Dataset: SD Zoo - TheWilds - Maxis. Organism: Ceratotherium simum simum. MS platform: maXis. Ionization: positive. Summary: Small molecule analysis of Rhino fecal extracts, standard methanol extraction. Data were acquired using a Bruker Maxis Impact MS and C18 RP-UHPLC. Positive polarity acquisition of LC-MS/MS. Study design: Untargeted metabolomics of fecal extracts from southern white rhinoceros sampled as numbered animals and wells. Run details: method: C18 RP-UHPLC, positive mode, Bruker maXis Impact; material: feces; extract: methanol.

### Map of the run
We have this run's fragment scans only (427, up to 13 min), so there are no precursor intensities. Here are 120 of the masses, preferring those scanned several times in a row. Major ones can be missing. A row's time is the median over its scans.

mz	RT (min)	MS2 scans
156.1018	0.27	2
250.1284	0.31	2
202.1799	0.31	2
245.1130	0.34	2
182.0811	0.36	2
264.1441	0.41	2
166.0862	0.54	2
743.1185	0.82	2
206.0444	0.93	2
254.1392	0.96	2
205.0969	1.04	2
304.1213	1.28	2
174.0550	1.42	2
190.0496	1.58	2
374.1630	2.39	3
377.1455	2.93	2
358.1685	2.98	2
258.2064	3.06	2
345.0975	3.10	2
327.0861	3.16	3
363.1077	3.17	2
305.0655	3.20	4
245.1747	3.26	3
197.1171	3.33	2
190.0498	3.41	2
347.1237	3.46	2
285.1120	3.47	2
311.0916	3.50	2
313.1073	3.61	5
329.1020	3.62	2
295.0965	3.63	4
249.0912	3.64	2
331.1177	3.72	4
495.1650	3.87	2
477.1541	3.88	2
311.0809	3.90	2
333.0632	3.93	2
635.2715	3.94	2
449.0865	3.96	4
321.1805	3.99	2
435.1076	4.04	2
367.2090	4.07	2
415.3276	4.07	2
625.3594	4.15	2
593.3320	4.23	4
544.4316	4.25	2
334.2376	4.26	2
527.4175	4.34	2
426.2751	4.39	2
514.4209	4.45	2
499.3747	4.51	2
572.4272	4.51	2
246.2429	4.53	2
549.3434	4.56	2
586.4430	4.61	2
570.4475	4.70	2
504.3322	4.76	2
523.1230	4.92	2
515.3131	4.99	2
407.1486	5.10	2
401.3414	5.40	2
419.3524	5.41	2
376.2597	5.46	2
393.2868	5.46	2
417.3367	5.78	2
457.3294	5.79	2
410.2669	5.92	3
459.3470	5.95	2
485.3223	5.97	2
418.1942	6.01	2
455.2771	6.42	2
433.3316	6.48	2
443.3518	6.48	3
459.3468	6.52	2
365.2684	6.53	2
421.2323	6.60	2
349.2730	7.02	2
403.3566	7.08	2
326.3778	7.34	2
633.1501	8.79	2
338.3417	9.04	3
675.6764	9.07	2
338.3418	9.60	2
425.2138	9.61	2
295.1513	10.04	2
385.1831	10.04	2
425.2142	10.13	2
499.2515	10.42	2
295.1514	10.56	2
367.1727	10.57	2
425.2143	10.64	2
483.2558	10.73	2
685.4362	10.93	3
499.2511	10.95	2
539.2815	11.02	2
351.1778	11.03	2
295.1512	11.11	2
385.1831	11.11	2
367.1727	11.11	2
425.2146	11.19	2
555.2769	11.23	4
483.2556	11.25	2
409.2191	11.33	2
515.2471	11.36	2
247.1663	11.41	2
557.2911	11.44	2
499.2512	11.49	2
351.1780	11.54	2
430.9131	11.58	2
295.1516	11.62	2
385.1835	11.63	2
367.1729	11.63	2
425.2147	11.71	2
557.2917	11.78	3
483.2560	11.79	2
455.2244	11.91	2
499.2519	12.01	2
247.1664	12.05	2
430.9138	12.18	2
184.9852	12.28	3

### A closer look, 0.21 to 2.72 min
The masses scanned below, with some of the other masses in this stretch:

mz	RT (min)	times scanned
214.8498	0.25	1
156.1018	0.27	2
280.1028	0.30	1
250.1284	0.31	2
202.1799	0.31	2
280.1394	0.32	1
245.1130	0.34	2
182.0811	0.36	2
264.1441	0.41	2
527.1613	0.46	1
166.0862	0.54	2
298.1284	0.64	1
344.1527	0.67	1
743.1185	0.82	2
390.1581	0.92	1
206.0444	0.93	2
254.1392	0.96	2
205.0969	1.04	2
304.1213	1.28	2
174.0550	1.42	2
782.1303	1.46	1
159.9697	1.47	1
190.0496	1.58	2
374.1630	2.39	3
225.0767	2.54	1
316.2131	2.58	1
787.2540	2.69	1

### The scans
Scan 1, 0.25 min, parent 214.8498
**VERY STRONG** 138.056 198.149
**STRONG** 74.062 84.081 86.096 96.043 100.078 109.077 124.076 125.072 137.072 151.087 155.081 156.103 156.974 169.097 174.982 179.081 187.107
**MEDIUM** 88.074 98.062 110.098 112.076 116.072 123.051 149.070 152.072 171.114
Formula: undetermined. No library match.

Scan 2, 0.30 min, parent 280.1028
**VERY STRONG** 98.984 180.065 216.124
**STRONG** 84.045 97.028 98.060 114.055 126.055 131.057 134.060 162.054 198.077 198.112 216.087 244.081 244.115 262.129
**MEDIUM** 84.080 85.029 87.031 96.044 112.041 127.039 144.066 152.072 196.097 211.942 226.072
Best ion formula, uncertain: C10H18NO8+. Confidence 0.55.
Peak assignments: 244.081: C10H14NO6+ (2 H2O lost); 226.072: C10H12NO5+ (3 H2O lost); 216.087: C9H14NO5+ (CH2O2 + H2O lost); 198.077: C9H12NO4+; 180.065: C9H10NO3+; 162.054: C9H8NO2+; 144.066: C6H10NO3+; 134.060: C8H8NO+; 127.039: C6H7O3+; 126.055: C6H8NO2+; 114.055: C5H8NO2+; 98.060: C5H8NO+; 97.028: C5H5O2+; 96.044: C5H6NO+; 85.029: C4H5O2+; 84.080: C5H10N+

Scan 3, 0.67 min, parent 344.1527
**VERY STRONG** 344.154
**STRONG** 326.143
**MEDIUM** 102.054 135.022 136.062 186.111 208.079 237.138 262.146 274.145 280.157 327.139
Tentative formulas, best first: C16H26NO5S+, score 0.36. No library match.

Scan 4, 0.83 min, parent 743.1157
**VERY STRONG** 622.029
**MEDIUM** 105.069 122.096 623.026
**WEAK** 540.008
By mass alone: 122.096 C8H12N+, 105.069 C8H9+. Formula: undetermined. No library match.

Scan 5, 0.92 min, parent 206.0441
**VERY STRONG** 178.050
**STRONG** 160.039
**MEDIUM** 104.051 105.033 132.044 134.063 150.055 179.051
[M+H]+ of C10H7NO4; best candidate, uncertain: xanthurenic acid, O=C(O)c1cc(O)c2cccc(O)c2n1. Confidence 0.66. Class: Quinolines and derivatives.
Peak assignments: 178.050: C9H8NO3+ (CO lost); 160.039: C9H6NO2+ (CH2O2 lost); 150.055: C8H8NO2+ (C2O2 lost); 132.044: C8H6NO+ (C2H2O3 lost); 105.033: C7H5O+
Candidates for C10H7NO4 [M+H]+, with the chance of each: xanthurenic acid, O=C(O)c1cc(O)c2cccc(O)c2n1: 0.66; 6-hydroxykynurenic acid, O=C(O)c1cc(=O)c2cc(O)ccc2[nH]1: 0.04; something else: 0.30

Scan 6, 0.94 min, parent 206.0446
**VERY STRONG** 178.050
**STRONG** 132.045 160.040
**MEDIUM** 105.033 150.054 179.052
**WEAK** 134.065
[M+H]+ of C10H7NO4; best candidate, uncertain: xanthurenic acid, O=C(O)c1cc(O)c2cccc(O)c2n1. Confidence 0.66. Class: Quinolines and derivatives.
Peak assignments: 178.050: C9H8NO3+ (CO lost); 160.040: C9H6NO2+ (CH2O2 lost); 150.054: C8H8NO2+ (C2O2 lost); 132.045: C8H6NO+ (C2H2O3 lost); 105.033: C7H5O+
Candidates for C10H7NO4 [M+H]+, with the chance of each: xanthurenic acid, O=C(O)c1cc(O)c2cccc(O)c2n1: 0.66; 6-hydroxykynurenic acid, O=C(O)c1cc(=O)c2cc(O)ccc2[nH]1: 0.04; something else: 0.30

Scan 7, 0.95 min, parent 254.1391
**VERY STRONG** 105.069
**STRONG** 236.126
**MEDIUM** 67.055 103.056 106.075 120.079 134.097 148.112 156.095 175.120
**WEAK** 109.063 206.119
Tentative formulas, best first: C13H20NO4+, score 0.92. If right, neutral C13H19NO4, [M+H]+. If C13H20NO4+: fragment formulas: 148.112 C10H14N+, 134.097 C9H12N+, 105.069 C8H9+. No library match.

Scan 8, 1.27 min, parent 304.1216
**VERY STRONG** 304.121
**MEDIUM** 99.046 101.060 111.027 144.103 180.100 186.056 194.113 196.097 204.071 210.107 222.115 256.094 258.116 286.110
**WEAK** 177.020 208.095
Neutral losses: H2O to 286.110, CH2O2 to 258.116. By mass alone: 101.060 C5H9O2+. Formula: undetermined. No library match.

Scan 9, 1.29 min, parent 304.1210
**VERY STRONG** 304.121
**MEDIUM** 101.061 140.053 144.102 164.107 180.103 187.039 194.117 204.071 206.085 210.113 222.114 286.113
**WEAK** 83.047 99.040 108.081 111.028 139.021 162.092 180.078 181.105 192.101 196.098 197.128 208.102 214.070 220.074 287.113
By mass alone: 144.102 C7H14NO2+, 108.081 C7H10N+. Formula: undetermined. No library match.

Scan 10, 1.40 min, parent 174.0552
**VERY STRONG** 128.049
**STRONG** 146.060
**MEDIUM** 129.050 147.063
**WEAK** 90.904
[M+H]+ of C10H7NO2; best candidate, uncertain: 2-quinolinecarboxylic acid, O=C(O)c1ccc2ccccc2n1. Confidence 0.64.
Peak assignments: 146.060: C9H8NO+ (CO lost); 128.049: C9H6N+ (CH2O2 lost)
Candidates for C10H7NO2 [M+H]+, with the chance of each: 2-quinolinecarboxylic acid, O=C(O)c1ccc2ccccc2n1: 0.64; something else: 0.36

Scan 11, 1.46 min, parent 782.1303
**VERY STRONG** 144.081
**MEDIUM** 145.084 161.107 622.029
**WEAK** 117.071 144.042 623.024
By mass alone: 161.107 C10H13N2+, 144.081 C10H10N+. Formula: undetermined. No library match.

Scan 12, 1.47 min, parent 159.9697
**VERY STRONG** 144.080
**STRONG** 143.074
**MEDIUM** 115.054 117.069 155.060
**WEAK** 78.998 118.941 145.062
Formula: undetermined. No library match.

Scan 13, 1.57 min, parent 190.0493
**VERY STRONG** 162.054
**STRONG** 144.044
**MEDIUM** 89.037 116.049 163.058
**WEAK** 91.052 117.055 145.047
Tentatively Kynurenic acid, O=C(O)c1cc(=O)c2ccccc2[nH]1 or a related isomer (C10H7NO3, [M+H]+). Confidence 0.54.
Peak assignments: 162.054: C9H8NO2+ (CO lost); 144.044: C9H6NO+ (CH2O2 lost); 116.049: C8H6N+ (C2H2O3 lost)
Candidates for C10H7NO3 [M+H]+, with the chance of each: Kynurenic acid, O=C(O)c1cc(=O)c2ccccc2[nH]1: 0.46; 8-hydroxy-2-quinolinecarboxylic acid, O=C(O)c1ccc2cccc(O)c2n1: 0.05; something else: 0.49

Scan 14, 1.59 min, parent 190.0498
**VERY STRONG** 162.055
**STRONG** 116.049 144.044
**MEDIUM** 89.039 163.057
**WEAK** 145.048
Tentatively Kynurenic acid, O=C(O)c1cc(=O)c2ccccc2[nH]1 or a related isomer (C10H7NO3, [M+H]+). Confidence 0.54. Class: Quinolines and derivatives.
Peak assignments: 162.055: C9H8NO2+ (CO lost); 144.044: C9H6NO+ (CH2O2 lost); 116.049: C8H6N+ (C2H2O3 lost); 89.039: C7H5+
Candidates for C10H7NO3 [M+H]+, with the chance of each: Kynurenic acid, O=C(O)c1cc(=O)c2ccccc2[nH]1: 0.46; 8-hydroxy-2-quinolinecarboxylic acid, O=C(O)c1ccc2cccc(O)c2n1: 0.05; something else: 0.49

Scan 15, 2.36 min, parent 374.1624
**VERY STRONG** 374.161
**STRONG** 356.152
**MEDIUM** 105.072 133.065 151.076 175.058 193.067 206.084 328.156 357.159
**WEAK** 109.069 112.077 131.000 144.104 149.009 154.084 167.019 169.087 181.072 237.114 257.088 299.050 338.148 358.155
Likely formula C17H27NO6S ([M+H]+, ion C17H28NO6S+). Confidence 0.71.
Peak assignments: 374.161: precursor; 357.159: C17H27NO5S+•; 356.152: C17H26NO5S+ (H2O lost); 328.156: C16H26NO4S+ (CH2O2 lost); 206.084: C8H16NO3S+; 193.067: C11H13OS+; 181.072: C6H13O6+; 175.058: C11H11S+; 169.087: C9H13O3+; 151.076: C9H11O2+; 133.065: C9H9O+; 105.072: C5H13S+

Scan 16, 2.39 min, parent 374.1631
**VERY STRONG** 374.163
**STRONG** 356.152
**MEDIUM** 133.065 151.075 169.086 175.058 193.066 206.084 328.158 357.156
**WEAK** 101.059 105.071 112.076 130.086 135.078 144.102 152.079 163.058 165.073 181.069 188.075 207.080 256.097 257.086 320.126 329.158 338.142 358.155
Likely formula C17H27NO6S ([M+H]+, ion C17H28NO6S+). Confidence 0.72.
Peak assignments: 374.163: precursor; 356.152: C17H26NO5S+ (H2O lost); 338.142: C17H24NO4S+ (2 H2O lost); 328.158: C16H26NO4S+ (CH2O2 lost); 256.097: C15H14NO3+; 206.084: C8H16NO3S+; 175.058: C11H11S+; 169.086: C9H13O3+; 163.058: C10H11S+; 151.075: C9H11O2+; 144.102: C7H14NO2+; 133.065: C9H9O+; 130.086: C6H12NO2+; 112.076: C6H10NO+; 105.071: C8H9+; 101.059: C5H9O2+

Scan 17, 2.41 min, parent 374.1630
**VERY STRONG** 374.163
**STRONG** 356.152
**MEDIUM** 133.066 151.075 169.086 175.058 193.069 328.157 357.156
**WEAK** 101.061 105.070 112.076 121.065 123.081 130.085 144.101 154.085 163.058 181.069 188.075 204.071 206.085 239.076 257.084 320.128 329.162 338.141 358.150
Likely formula C17H27NO6S ([M+H]+, ion C17H28NO6S+). Confidence 0.72.
Peak assignments: 374.163: precursor; 356.152: C17H26NO5S+ (H2O lost); 338.141: C17H24NO4S+ (2 H2O lost); 328.157: C16H26NO4S+ (CH2O2 lost); 206.085: C8H16NO3S+; 175.058: C11H11S+; 169.086: C9H13O3+; 163.058: C10H11S+; 151.075: C9H11O2+; 112.076: C6H10NO+; 105.070: C8H9+

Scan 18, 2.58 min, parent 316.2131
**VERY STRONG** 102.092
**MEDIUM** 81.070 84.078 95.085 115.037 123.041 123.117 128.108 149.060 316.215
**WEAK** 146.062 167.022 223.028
Likely formula C16H29NO5 ([M+H]+, ion C16H30NO5+). Confidence 0.89. Class: Fatty Acyls.
Peak assignments: 316.215: precursor; 149.060: C9H9O2+; 128.108: C7H14NO+; 123.117: C9H15+; 102.092: C5H12NO+; 95.085: C7H11+; 81.070: C6H9+
Candidates for C16H29NO5 [M+H]+, with the chance of each: COC(=O)CCC(=O)OCCN1C(C)(C)CC(O)CC1(C)C: 0.11; CC1(C)CC(OC(=O)CCCC(=O)O)CC(C)(C)N1CCO (in silico): 0.03; COC(=O)CCC(=O)OC1CC(C)(C)N(CCO)C(C)(C)C1 (in silico): 0.03; something else: 0.83

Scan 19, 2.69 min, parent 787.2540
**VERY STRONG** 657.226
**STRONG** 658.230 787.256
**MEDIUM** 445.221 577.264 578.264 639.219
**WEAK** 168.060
Best ion formula, uncertain: C31H44N6O16P+.

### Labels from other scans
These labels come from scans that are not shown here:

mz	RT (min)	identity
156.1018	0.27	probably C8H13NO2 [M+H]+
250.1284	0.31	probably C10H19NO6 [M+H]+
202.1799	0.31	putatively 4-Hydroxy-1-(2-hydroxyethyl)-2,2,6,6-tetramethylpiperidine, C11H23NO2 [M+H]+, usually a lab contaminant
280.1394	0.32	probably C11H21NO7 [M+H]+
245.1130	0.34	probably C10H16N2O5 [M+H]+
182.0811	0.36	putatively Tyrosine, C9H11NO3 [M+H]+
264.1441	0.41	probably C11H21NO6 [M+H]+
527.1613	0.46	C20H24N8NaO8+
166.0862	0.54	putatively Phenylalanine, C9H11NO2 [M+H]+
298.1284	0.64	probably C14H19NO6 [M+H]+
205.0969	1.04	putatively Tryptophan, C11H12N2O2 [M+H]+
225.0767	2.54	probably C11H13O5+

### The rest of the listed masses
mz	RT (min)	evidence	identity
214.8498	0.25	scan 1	no label
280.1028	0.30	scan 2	tentatively C10H18NO8+
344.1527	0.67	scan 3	no label
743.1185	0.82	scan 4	no label
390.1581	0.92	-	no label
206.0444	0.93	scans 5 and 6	tentatively xanthurenic acid, C10H7NO4 [M+H]+
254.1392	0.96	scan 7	no label
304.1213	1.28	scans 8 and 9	no label
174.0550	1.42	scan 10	tentatively 2-quinolinecarboxylic acid, C10H7NO2 [M+H]+
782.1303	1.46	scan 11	no label
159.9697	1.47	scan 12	no label
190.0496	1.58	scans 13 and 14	tentatively Kynurenic acid or an isomer, C10H7NO3 [M+H]+
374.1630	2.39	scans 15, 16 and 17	probably C17H27NO6S [M+H]+
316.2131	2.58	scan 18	probably C16H29NO5 [M+H]+
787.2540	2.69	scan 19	tentatively C31H44N6O16P+